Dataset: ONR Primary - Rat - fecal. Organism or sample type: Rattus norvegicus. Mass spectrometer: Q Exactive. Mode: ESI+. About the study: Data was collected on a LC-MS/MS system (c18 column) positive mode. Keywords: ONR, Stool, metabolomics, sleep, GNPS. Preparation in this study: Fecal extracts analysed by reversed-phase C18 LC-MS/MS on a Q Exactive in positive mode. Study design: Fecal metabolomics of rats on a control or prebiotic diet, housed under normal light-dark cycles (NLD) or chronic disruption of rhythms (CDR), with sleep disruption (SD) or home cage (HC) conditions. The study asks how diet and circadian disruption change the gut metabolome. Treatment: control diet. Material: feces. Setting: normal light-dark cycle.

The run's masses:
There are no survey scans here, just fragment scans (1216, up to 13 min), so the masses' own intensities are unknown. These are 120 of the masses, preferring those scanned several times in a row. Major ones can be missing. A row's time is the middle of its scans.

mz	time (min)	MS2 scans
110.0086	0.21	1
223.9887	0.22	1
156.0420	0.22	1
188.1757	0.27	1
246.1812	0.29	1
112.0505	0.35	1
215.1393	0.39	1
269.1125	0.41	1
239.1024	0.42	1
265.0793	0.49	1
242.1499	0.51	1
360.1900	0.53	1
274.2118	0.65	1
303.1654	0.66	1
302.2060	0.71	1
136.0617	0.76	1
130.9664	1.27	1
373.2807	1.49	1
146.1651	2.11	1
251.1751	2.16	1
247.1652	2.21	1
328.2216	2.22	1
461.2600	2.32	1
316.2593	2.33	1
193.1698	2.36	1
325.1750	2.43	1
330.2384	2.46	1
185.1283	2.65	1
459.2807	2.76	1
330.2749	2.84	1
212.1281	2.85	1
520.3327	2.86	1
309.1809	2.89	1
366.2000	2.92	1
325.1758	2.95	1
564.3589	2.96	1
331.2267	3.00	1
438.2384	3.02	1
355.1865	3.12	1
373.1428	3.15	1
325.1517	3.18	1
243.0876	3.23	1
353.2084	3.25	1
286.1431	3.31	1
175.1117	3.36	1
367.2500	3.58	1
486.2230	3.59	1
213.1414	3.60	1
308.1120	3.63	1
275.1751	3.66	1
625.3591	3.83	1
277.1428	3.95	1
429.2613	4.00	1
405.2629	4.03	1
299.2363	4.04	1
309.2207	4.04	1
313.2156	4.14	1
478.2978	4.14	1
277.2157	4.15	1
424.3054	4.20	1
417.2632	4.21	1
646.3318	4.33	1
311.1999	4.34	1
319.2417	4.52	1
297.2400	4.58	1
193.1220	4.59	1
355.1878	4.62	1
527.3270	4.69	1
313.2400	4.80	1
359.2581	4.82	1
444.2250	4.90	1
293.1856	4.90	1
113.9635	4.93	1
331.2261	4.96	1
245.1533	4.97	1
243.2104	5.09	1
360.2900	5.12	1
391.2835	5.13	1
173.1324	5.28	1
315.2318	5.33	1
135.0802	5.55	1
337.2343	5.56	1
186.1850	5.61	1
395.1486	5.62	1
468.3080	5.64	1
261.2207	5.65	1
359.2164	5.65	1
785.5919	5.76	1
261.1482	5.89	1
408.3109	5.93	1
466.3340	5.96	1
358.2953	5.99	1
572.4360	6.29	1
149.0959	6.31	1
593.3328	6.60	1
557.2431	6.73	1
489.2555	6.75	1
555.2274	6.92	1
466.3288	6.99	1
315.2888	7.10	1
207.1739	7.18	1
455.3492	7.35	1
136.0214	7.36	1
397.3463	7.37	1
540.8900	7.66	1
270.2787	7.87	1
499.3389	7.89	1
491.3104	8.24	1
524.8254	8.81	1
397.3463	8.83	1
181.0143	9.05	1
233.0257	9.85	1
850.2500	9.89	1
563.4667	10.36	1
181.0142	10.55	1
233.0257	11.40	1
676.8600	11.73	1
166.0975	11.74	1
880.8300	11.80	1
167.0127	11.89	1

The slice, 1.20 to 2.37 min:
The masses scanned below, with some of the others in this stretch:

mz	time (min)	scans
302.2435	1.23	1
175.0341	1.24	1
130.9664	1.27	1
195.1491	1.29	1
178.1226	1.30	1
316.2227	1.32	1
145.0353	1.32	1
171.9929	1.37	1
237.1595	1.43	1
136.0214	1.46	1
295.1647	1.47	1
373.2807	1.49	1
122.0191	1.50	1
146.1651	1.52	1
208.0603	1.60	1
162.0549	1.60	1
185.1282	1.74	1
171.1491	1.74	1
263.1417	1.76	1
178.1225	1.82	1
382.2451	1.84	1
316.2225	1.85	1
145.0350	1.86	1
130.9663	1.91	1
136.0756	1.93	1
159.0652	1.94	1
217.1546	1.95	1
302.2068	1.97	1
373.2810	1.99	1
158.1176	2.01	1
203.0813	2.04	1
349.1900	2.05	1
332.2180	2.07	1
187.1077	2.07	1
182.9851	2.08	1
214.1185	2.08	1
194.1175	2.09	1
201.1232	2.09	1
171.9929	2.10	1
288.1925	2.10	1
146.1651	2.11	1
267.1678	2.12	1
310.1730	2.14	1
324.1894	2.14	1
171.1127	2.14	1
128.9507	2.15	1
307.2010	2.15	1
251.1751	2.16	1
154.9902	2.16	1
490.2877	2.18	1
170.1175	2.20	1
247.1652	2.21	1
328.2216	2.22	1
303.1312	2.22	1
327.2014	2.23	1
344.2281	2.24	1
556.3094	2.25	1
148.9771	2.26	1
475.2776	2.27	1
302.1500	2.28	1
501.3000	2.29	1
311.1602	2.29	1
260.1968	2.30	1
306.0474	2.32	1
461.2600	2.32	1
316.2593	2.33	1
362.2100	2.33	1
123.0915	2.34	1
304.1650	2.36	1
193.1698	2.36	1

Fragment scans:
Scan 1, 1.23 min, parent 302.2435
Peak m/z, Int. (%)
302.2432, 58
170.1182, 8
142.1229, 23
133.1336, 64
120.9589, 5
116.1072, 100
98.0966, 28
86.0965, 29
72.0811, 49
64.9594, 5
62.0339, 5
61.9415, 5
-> C15H32N3O3+; most likely C15H31N3O3 as [M+H]+. No structure assigned. Class: Carboxylic acids and derivatives.
Fragment ions: 302.2432 precursor; 170.1182 C9H16NO2+; 142.1229 C8H16NO+; 133.1336 C6H17N2O+; 116.1072 C6H14NO+; 98.0966 C6H12N+; 86.0965 C5H12N+; 72.0811 C4H10N+

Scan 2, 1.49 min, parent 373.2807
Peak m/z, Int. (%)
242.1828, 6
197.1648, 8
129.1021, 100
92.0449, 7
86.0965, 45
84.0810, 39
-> Tentatively Leu-Lys-Leu, CC(C)CC(N)C(=O)NC(CCCCN)C(=O)NC(CC(C)C)C(=O)O or a related isomer (C18H36N4O4, [M+H]+). Class: Polypeptides.
Fragment ions: 197.1648 C11H21N2O+; 129.1021 C6H13N2O+; 86.0965 C5H12N+; 84.0810 C5H10N+

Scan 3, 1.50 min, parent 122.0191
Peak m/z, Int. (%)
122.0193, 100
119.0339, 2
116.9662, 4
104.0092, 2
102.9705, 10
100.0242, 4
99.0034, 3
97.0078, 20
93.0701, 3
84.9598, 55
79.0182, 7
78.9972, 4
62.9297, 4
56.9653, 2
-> Unknown.

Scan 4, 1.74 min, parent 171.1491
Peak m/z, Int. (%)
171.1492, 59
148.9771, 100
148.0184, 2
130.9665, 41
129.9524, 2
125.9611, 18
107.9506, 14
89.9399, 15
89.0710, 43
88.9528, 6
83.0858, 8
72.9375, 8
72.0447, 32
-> Best ion formula, uncertain: C9H19N2O+. Much of the strong signal is not assigned to this ion.

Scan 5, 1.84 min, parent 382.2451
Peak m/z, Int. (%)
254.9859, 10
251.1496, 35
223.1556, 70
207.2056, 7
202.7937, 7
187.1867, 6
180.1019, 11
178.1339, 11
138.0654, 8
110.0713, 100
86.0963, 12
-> C18H32N5O4+; most likely C18H31N5O4 as [M+H]+. No structure assigned. Class: Polypeptides.
Fragment ions: 251.1496 C12H19N4O2+; 223.1556 C11H19N4O+; 180.1019 C10H14NO2+; 178.1339 C10H16N3+; 138.0654 C6H8N3O+; 110.0713 C5H8N3+; 86.0963 C5H12N+
Possible structures for C18H31N5O4 [M+H]+ (probability): 16% CC(C)CC(NC(=O)C(CC(C)C)NC(=O)C(N)Cc1cnc[nH]1)C(=O)O; 8% CCC(C)C(NC(=O)C(CC(C)C)NC(=O)C(N)Cc1cnc[nH]1)C(=O)O; 8% CCC(C)C(NC(=O)C(NC(=O)C(N)Cc1cnc[nH]1)C(C)CC)C(=O)O; 6% CCC(C)C(NC(=O)C(N)Cc1cnc[nH]1)C(=O)NC(CC(C)C)C(=O)O; 62% other

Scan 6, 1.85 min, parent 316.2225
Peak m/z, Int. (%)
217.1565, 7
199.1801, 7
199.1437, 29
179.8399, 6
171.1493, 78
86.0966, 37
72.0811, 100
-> [M+H]+ of C15H29N3O4; probably CC(C)C(N)C(=O)NC(C(=O)NC(C(=O)O)C(C)C)C(C)C or a near isomer. Class: Polypeptides.
Fragment ions: 199.1801 C11H23N2O+; 199.1437 C10H19N2O2+; 171.1493 C9H19N2O+; 86.0966 C5H12N+; 72.0811 C4H10N+

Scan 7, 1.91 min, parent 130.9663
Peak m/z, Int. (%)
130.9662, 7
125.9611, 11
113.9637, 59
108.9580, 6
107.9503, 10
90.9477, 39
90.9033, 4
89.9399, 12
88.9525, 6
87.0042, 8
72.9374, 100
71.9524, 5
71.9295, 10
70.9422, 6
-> Reads as inorganic or metal-containing ion.

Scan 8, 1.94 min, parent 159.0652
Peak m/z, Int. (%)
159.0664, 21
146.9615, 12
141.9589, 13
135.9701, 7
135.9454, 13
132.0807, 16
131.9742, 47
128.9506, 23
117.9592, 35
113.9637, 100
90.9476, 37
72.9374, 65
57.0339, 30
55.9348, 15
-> Best ion formula, uncertain: C7H11O4+. The call may need more than this one scan. Much of the strong signal is not assigned to this ion.

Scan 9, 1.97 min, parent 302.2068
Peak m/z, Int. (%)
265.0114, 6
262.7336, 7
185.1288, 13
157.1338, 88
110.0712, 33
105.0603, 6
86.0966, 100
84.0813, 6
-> Tentatively Ala-Ile-Val, CCC(C)C(NC(=O)C(C)N)C(=O)NC(C(=O)O)C(C)C or a related isomer (C14H27N3O4, [M+H]+).
Fragment ions: 185.1288 C9H17N2O2+; 157.1338 C8H17N2O+; 110.0712 C5H8N3+; 86.0966 C5H12N+; 84.0813 C5H10N+

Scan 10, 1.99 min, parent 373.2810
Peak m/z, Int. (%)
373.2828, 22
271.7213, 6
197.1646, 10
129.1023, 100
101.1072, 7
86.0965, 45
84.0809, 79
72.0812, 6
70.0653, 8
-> Tentatively Leu-Lys-Leu, CC(C)CC(N)C(=O)NC(CCCCN)C(=O)NC(CC(C)C)C(=O)O or a related isomer (C18H36N4O4, [M+H]+).
Fragment ions: 373.2828 precursor; 197.1646 C11H21N2O+; 129.1023 C6H13N2O+; 101.1072 C5H13N2+; 86.0965 C5H12N+; 84.0809 C5H10N+; 72.0812 C4H10N+; 70.0653 C4H8N+

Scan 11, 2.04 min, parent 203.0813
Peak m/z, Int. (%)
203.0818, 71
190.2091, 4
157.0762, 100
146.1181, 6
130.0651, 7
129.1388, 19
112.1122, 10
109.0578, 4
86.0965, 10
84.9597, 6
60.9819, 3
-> C11H11N2O2+; most likely C11H10N2O2 as [M+H]+. No structure assigned.
Fragment ions: 203.0818 precursor; 157.0762 C10H9N2+ loss of CH2O2; 130.0651 C9H8N+ loss of C2H3NO2

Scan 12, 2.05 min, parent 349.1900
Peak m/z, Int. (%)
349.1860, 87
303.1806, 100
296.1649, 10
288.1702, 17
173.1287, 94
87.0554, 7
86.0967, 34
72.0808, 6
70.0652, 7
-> Fragments with one fitting formula: 173.1287 C8H17N2O2+, 87.0554 C3H7N2O+, 86.0967 C5H12N+, 72.0808 C4H10N+, 70.0652 C4H8N+. Possible markers: 86.0967 (leucine or isoleucine immonium).

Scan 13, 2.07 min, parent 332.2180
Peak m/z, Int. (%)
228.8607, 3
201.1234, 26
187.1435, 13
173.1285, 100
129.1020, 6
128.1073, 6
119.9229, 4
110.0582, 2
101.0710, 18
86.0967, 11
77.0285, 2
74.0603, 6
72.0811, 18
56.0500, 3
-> C15H30N3O5+; most likely C15H29N3O5 as [M+H]+. No structure assigned. Class: Carboxylic acids and derivatives.
Fragment ions: 201.1234 C9H17N2O3+; 187.1435 C9H19N2O2+; 173.1285 C8H17N2O2+; 129.1020 C6H13N2O+; 128.1073 C7H14NO+; 101.0710 C4H9N2O+; 86.0967 C5H12N+; 74.0603 C3H8NO+; 72.0811 C4H10N+
Possible structures for C15H29N3O5 [M+H]+ (probability): 21% Thr-Val-Leu, CC(C)CC(NC(=O)C(NC(=O)C(N)C(C)O)C(C)C)C(=O)O; 9% Thr-Val-Ile, CCC(C)C(NC(=O)C(NC(=O)C(N)C(C)O)C(C)C)C(=O)O; 70% other

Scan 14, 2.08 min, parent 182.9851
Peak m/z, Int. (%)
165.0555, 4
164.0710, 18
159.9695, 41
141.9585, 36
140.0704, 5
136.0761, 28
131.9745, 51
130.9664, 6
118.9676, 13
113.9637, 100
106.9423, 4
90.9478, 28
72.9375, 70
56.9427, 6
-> Reads as inorganic or metal-containing ion.

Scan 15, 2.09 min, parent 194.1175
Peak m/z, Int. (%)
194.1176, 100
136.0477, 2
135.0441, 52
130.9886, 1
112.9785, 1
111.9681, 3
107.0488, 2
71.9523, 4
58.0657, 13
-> Tentatively (4-carboxyphenyl)methyl-trimethylazanium, C[N+](C)(C)Cc1ccc(C(=O)O)cc1 or a related isomer (C11H16NO2, [M]+).
Fragment ions: 194.1176 precursor; 135.0441 C8H7O2+ loss of C3H9N; 58.0657 C3H8N+
Possible structures for C11H16NO2 [M]+ (probability): 48% (4-carboxyphenyl)methyl-trimethylazanium, C[N+](C)(C)Cc1ccc(C(=O)O)cc1; 6% (3-carboxyphenyl)methyl-trimethylazanium, C[N+](C)(C)Cc1cccc(C(=O)O)c1; 46% other

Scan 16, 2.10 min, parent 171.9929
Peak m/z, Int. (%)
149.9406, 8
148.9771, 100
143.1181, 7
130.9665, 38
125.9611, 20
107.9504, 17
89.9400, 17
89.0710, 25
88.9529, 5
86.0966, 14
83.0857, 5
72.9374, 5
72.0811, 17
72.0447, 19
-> Reads as inorganic or metal-containing ion.

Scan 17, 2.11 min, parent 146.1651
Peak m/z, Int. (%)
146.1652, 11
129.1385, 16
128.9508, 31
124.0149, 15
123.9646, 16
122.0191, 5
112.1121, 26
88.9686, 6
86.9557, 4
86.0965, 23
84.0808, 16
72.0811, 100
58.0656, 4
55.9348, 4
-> Likely spermidine, NCCCCNCCCN (C7H19N3, [M+H]+). Class: Organonitrogen compounds.
Fragment ions: 146.1652 precursor; 129.1385 C7H17N2+ loss of NH3; 86.0965 C5H12N+ loss of C2H8N2; 72.0811 C4H10N+ from *CCCCN
Possible structures for C7H19N3 [M+H]+ (probability): 89% spermidine, NCCCCNCCCN; 11% other

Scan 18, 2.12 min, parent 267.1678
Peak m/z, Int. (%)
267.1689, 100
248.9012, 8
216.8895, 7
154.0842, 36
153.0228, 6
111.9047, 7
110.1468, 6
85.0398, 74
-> C12H24N2NaO3+; most likely C12H24N2O3 as [M+Na]+. No structure assigned. Class: Carboxylic acids and derivatives. Another ion of the same compound would help confirm this.
Fragment ions: 267.1689 precursor; 154.0842 C6H13NNaO2+; 85.0398 C3H5N2O+

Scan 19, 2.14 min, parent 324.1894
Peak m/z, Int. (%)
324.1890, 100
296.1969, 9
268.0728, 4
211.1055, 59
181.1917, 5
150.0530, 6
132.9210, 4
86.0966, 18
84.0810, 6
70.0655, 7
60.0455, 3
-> Best ion formula, uncertain: C14H27N3NaO4+. A better scan would help confirm this.
Fragment ions: 324.1890 precursor; 211.1055 C8H16N2NaO3+; 150.0530 C6H9NNaO2+; 86.0966 C5H12N+; 84.0810 C5H10N+; 70.0655 C4H8N+

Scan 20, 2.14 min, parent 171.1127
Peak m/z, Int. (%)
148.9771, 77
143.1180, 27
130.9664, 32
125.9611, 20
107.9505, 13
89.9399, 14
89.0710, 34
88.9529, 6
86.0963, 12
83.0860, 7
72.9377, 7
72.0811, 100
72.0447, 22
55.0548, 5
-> C8H15N2O2+; most likely C8H14N2O2 as [M+H]+. No structure assigned.
Fragment ions: 143.1180 C7H15N2O+ loss of CO; 89.0710 C3H9N2O+ loss of C5H6O; 86.0963 C5H12N+ loss of C3H3NO2; 83.0860 C6H11+ loss of C2H4N2O2; 72.0811 C4H10N+ loss of C4H5NO2; 72.0447 C3H6NO+ loss of C5H9NO; 55.0548 C4H7+
Possible structures for C8H14N2O2 [M+H]+ (probability): 9% 2-methyl-5-propan-2-yl-2,5-dihydropyrazine-3,6-diol, CC1N=C(O)C(C(C)C)N=C1O; 4% 3-(2-methylpropyl)piperazine-2,5-dione, CC(C)CC1NC(=O)CNC1=O; 87% other

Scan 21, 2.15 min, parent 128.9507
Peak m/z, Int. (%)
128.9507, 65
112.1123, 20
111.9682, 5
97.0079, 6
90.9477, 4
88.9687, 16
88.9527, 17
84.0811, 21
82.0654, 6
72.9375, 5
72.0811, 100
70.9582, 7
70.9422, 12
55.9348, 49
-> Not annotated.

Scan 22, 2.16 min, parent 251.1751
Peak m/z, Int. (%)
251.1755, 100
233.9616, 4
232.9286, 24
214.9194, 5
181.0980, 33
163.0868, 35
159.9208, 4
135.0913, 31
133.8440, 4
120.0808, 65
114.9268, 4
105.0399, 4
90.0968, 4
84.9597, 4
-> C14H23N2O2+; most likely C14H22N2O2 as [M+H]+. No structure assigned.
Fragment ions: 251.1755 precursor; 181.0980 C9H13N2O2+ loss of C5H10; 163.0868 C9H11N2O+ loss of C5H12O; 135.0913 C8H11N2+; 120.0808 C8H10N+

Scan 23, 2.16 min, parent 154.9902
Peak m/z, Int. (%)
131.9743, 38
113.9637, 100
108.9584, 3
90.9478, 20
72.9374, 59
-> Reads as inorganic or metal-containing ion.

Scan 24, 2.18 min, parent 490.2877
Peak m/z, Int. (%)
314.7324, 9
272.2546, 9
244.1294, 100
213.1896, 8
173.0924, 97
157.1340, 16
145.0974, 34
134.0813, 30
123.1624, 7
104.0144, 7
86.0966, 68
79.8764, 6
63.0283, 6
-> C21H40N5O8+; most likely C21H39N5O8 as [M+H]+. No structure assigned.
Fragment ions: 244.1294 C10H18N3O4+; 173.0924 C7H13N2O3+; 157.1340 C8H17N2O+; 145.0974 C6H13N2O2+; 134.0813 C5H12NO3+; 86.0966 C5H12N+

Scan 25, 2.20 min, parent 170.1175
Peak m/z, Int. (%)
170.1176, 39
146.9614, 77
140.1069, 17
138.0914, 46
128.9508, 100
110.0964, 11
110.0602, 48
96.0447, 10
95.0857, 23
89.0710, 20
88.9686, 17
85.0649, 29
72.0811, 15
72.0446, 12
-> C9H16NO2+; most likely C9H15NO2 as [M+H]+. No structure assigned.

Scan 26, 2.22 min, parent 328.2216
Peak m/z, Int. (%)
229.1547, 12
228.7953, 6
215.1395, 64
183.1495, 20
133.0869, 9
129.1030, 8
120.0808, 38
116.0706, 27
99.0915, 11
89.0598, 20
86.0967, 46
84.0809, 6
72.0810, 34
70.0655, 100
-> C16H30N3O4+; most likely C16H29N3O4 as [M+H]+. No structure assigned.
Fragment ions: 229.1547 C11H21N2O3+ loss of C5H9NO; 215.1395 C10H19N2O3+; 183.1495 C10H19N2O+; 129.1030 C6H13N2O+; 120.0808 C8H10N+; 116.0706 C5H10NO2+; 99.0915 C5H11N2+; 86.0967 C5H12N+; 84.0809 C5H10N+; 72.0810 C4H10N+; 70.0655 C4H8N+

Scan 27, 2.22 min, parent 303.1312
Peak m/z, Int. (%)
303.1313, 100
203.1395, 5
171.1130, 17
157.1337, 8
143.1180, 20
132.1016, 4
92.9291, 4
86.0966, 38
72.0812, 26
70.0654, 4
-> Best ion formula, uncertain: C14H20N2NaO4+. Another ion of the same compound would help confirm this.
Fragment ions: 303.1313 precursor; 171.1130 C8H15N2O2+; 157.1337 C8H17N2O+; 143.1180 C7H15N2O+; 132.1016 C6H14NO2+; 86.0966 C5H12N+; 72.0812 C4H10N+; 70.0654 C4H8N+

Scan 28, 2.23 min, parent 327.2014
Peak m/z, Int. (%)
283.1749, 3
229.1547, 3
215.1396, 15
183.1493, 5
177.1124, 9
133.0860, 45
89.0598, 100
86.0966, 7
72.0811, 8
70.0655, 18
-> Fragments with one fitting formula: 133.0860 C6H13O3+, 89.0598 C4H9O2+, 86.0966 C5H12N+, 72.0811 C4H10N+, 70.0655 C4H8N+. Possible markers: 133.0860 (polyethylene glycol unit), 89.0598 (polyethylene glycol unit), 70.0655 (proline immonium).

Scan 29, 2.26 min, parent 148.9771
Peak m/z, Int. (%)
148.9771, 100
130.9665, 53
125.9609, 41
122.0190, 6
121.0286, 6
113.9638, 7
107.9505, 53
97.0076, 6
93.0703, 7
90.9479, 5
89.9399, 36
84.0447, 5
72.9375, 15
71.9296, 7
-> Reads as inorganic or metal-containing ion.

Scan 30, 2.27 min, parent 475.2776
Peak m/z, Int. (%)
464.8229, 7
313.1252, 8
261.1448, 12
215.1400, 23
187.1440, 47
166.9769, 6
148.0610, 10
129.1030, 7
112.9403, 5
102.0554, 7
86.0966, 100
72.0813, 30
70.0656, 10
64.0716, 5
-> C21H39N4O8+; most likely C21H38N4O8 as [M+H]+. No structure assigned.
Fragment ions: 261.1448 C11H21N2O5+; 215.1400 C10H19N2O3+; 187.1440 C9H19N2O2+; 148.0610 C5H10NO4+; 129.1030 C6H13N2O+; 102.0554 C4H8NO2+; 86.0966 C5H12N+; 72.0813 C4H10N+; 70.0656 C4H8N+

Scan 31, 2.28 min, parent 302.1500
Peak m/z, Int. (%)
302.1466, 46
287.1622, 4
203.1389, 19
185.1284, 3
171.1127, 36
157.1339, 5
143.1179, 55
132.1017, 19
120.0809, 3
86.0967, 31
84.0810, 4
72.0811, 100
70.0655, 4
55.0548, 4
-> Best ion formula, uncertain: C16H20N3O3+. Another ion of the same compound would help confirm this.
Fragment ions: 302.1466 precursor; 171.1127 C8H15N2O2+; 143.1179 C7H15N2O+; 132.1017 C6H14NO2+; 86.0967 C5H12N+; 72.0811 C4H10N+; 70.0655 C4H8N+; 55.0548 C4H7+

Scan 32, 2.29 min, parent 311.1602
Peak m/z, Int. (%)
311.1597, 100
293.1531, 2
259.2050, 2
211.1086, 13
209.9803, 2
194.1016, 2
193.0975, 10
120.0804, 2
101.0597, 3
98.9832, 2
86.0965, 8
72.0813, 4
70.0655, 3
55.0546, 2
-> C15H23N2O5+; most likely C15H22N2O5 as [M+H]+. No structure assigned. A better scan would help confirm this.
Fragment ions: 311.1597 precursor; 211.1086 C10H15N2O3+; 193.0975 C10H13N2O2+; 120.0804 C8H10N+; 101.0597 C5H9O2+; 86.0965 C5H12N+; 72.0813 C4H10N+; 70.0655 C4H8N+; 55.0546 C4H7+

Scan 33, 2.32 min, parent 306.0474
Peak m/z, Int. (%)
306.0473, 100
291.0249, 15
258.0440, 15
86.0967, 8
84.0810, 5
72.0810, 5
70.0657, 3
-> Mass differences fit CH4S to 258.0440. Fragments with one fitting formula: 86.0967 C5H12N+, 84.0810 C5H10N+, 72.0810 C4H10N+, 70.0657 C4H8N+. Possible markers: 86.0967 (leucine or isoleucine immonium), 84.0810 (lysine or pipecolate immonium), 70.0657 (proline immonium). Formula candidates: C13H18Cl2NOS+, score 0.18.

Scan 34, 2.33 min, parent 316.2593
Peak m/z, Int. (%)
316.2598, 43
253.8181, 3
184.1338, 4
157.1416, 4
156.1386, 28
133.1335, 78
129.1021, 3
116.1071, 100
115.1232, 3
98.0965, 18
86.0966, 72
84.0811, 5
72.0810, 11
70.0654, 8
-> C16H34N3O3+; most likely C16H33N3O3 as [M+H]+. No structure assigned. Class: Carboxylic acids and derivatives. A better scan would help confirm this.
Fragment ions: 316.2598 precursor; 156.1386 C9H18NO+; 133.1335 C6H17N2O+; 116.1071 C6H14NO+; 98.0965 C6H12N+; 86.0966 C5H12N+; 84.0811 C5H10N+; 72.0810 C4H10N+; 70.0654 C4H8N+

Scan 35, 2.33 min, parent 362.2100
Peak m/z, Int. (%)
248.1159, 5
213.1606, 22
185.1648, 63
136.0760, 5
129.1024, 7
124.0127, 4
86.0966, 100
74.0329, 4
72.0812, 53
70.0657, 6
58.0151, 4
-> C16H32N3O4S+; most likely C16H31N3O4S as [M+H]+. No structure assigned. Class: Polypeptides.
Fragment ions: 213.1606 C11H21N2O2+; 185.1648 C10H21N2O+; 136.0760 C8H10NO+; 129.1024 C6H13N2O+; 86.0966 C5H12N+; 72.0812 C4H10N+; 70.0657 C4H8N+
Possible structures for C16H31N3O4S [M+H]+ (probability): 19% Ile-Val-Met, CCC(C)C(N)C(=O)NC(C(=O)NC(CCSC)C(=O)O)C(C)C; 5% Leu-Val-Met, CSCCC(NC(=O)C(NC(=O)C(N)CC(C)C)C(C)C)C(=O)O; 4% Val-Ile-Met, CCC(C)C(NC(=O)C(N)C(C)C)C(=O)NC(CCSC)C(=O)O; 72% other

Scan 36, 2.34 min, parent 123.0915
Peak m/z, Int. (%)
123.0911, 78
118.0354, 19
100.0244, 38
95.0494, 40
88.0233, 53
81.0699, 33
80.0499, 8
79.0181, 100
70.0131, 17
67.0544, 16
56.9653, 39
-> Best ion formula, uncertain: C7H11N2+. A better scan would help confirm this.

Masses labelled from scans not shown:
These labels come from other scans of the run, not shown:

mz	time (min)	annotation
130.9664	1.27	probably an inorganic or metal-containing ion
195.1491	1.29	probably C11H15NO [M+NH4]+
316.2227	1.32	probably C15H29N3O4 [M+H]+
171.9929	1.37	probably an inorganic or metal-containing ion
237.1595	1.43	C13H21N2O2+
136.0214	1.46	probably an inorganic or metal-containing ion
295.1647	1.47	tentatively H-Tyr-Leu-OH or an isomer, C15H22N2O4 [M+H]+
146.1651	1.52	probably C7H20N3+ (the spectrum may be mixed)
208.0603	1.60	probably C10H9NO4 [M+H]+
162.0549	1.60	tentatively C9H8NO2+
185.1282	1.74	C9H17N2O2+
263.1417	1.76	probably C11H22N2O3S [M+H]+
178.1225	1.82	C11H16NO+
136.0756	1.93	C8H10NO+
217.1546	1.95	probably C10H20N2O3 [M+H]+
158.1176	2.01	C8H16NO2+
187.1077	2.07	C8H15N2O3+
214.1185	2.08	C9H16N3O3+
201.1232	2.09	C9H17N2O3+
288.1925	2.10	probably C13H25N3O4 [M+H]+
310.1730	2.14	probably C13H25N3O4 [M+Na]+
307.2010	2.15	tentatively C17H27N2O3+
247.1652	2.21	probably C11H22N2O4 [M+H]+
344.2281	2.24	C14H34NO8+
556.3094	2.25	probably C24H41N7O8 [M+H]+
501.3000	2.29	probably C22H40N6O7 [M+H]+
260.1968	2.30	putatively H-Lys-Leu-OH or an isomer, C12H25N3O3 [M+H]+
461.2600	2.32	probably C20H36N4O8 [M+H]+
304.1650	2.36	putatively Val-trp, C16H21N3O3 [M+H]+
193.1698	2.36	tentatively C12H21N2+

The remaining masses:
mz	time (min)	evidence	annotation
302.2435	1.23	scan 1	probably C15H31N3O3 [M+H]+
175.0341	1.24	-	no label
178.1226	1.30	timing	probably [M+H]+ of the molecule that gives 195.1491 (C11H15NO)
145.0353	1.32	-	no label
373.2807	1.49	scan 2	tentatively Leu-Lys-Leu or an isomer, C18H36N4O4 [M+H]+
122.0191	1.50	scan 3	no label
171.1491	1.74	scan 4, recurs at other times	tentatively C9H19N2O+ (the spectrum may be mixed) (perhaps background, or a peak's tail)
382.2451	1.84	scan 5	probably C18H31N5O4 [M+H]+
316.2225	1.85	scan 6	likely CC(C)C(N)C(=O)NC(C(=O)NC(C(=O)O)C(C)C)C(C)C or an isomer, C15H29N3O4 [M+H]+
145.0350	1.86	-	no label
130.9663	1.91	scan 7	probably an inorganic or metal-containing ion
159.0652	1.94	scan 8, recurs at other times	tentatively C7H11O4+ (the spectrum may be mixed) (perhaps background, or a peak's tail)
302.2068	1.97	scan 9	tentatively Ala-Ile-Val or an isomer, C14H27N3O4 [M+H]+
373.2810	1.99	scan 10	tentatively Leu-Lys-Leu or an isomer, C18H36N4O4 [M+H]+
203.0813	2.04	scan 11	probably C11H10N2O2 [M+H]+
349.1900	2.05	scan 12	no label
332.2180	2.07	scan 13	probably C15H29N3O5 [M+H]+
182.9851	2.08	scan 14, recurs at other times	probably an inorganic or metal-containing ion (perhaps background, or a peak's tail)
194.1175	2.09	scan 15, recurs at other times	tentatively (4-carboxyphenyl)methyl-trimethylazanium or an isomer, C11H16NO2 [M]+, usually a lab contaminant (perhaps background, or a peak's tail)
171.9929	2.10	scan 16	probably an inorganic or metal-containing ion
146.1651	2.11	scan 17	likely spermidine, C7H19N3 [M+H]+
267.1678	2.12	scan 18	probably C12H24N2O3 [M+Na]+
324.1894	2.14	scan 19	tentatively C14H27N3NaO4+
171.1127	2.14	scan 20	probably C8H14N2O2 [M+H]+
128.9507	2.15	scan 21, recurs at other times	no label (perhaps background, or a peak's tail)
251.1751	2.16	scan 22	probably C14H22N2O2 [M+H]+
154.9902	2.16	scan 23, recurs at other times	probably an inorganic or metal-containing ion (perhaps background, or a peak's tail)
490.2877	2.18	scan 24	probably C21H39N5O8 [M+H]+
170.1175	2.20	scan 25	probably C9H15NO2 [M+H]+
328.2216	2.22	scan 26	probably C16H29N3O4 [M+H]+
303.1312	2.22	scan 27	tentatively C14H20N2NaO4+
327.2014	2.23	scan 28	no label
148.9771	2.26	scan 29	probably an inorganic or metal-containing ion
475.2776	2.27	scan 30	probably C21H38N4O8 [M+H]+
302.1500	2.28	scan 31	tentatively C16H20N3O3+
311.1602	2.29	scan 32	probably C15H22N2O5 [M+H]+
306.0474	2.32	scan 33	no label
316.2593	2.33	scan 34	probably C16H33N3O3 [M+H]+
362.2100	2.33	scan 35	probably C16H31N3O4S [M+H]+
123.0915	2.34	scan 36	tentatively C7H11N2+

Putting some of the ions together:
- At 1.29 min, 2 masses probably come from one molecule, C11H15NO: 195.1491 [M+NH4]+ and 178.1226 [M+H]+.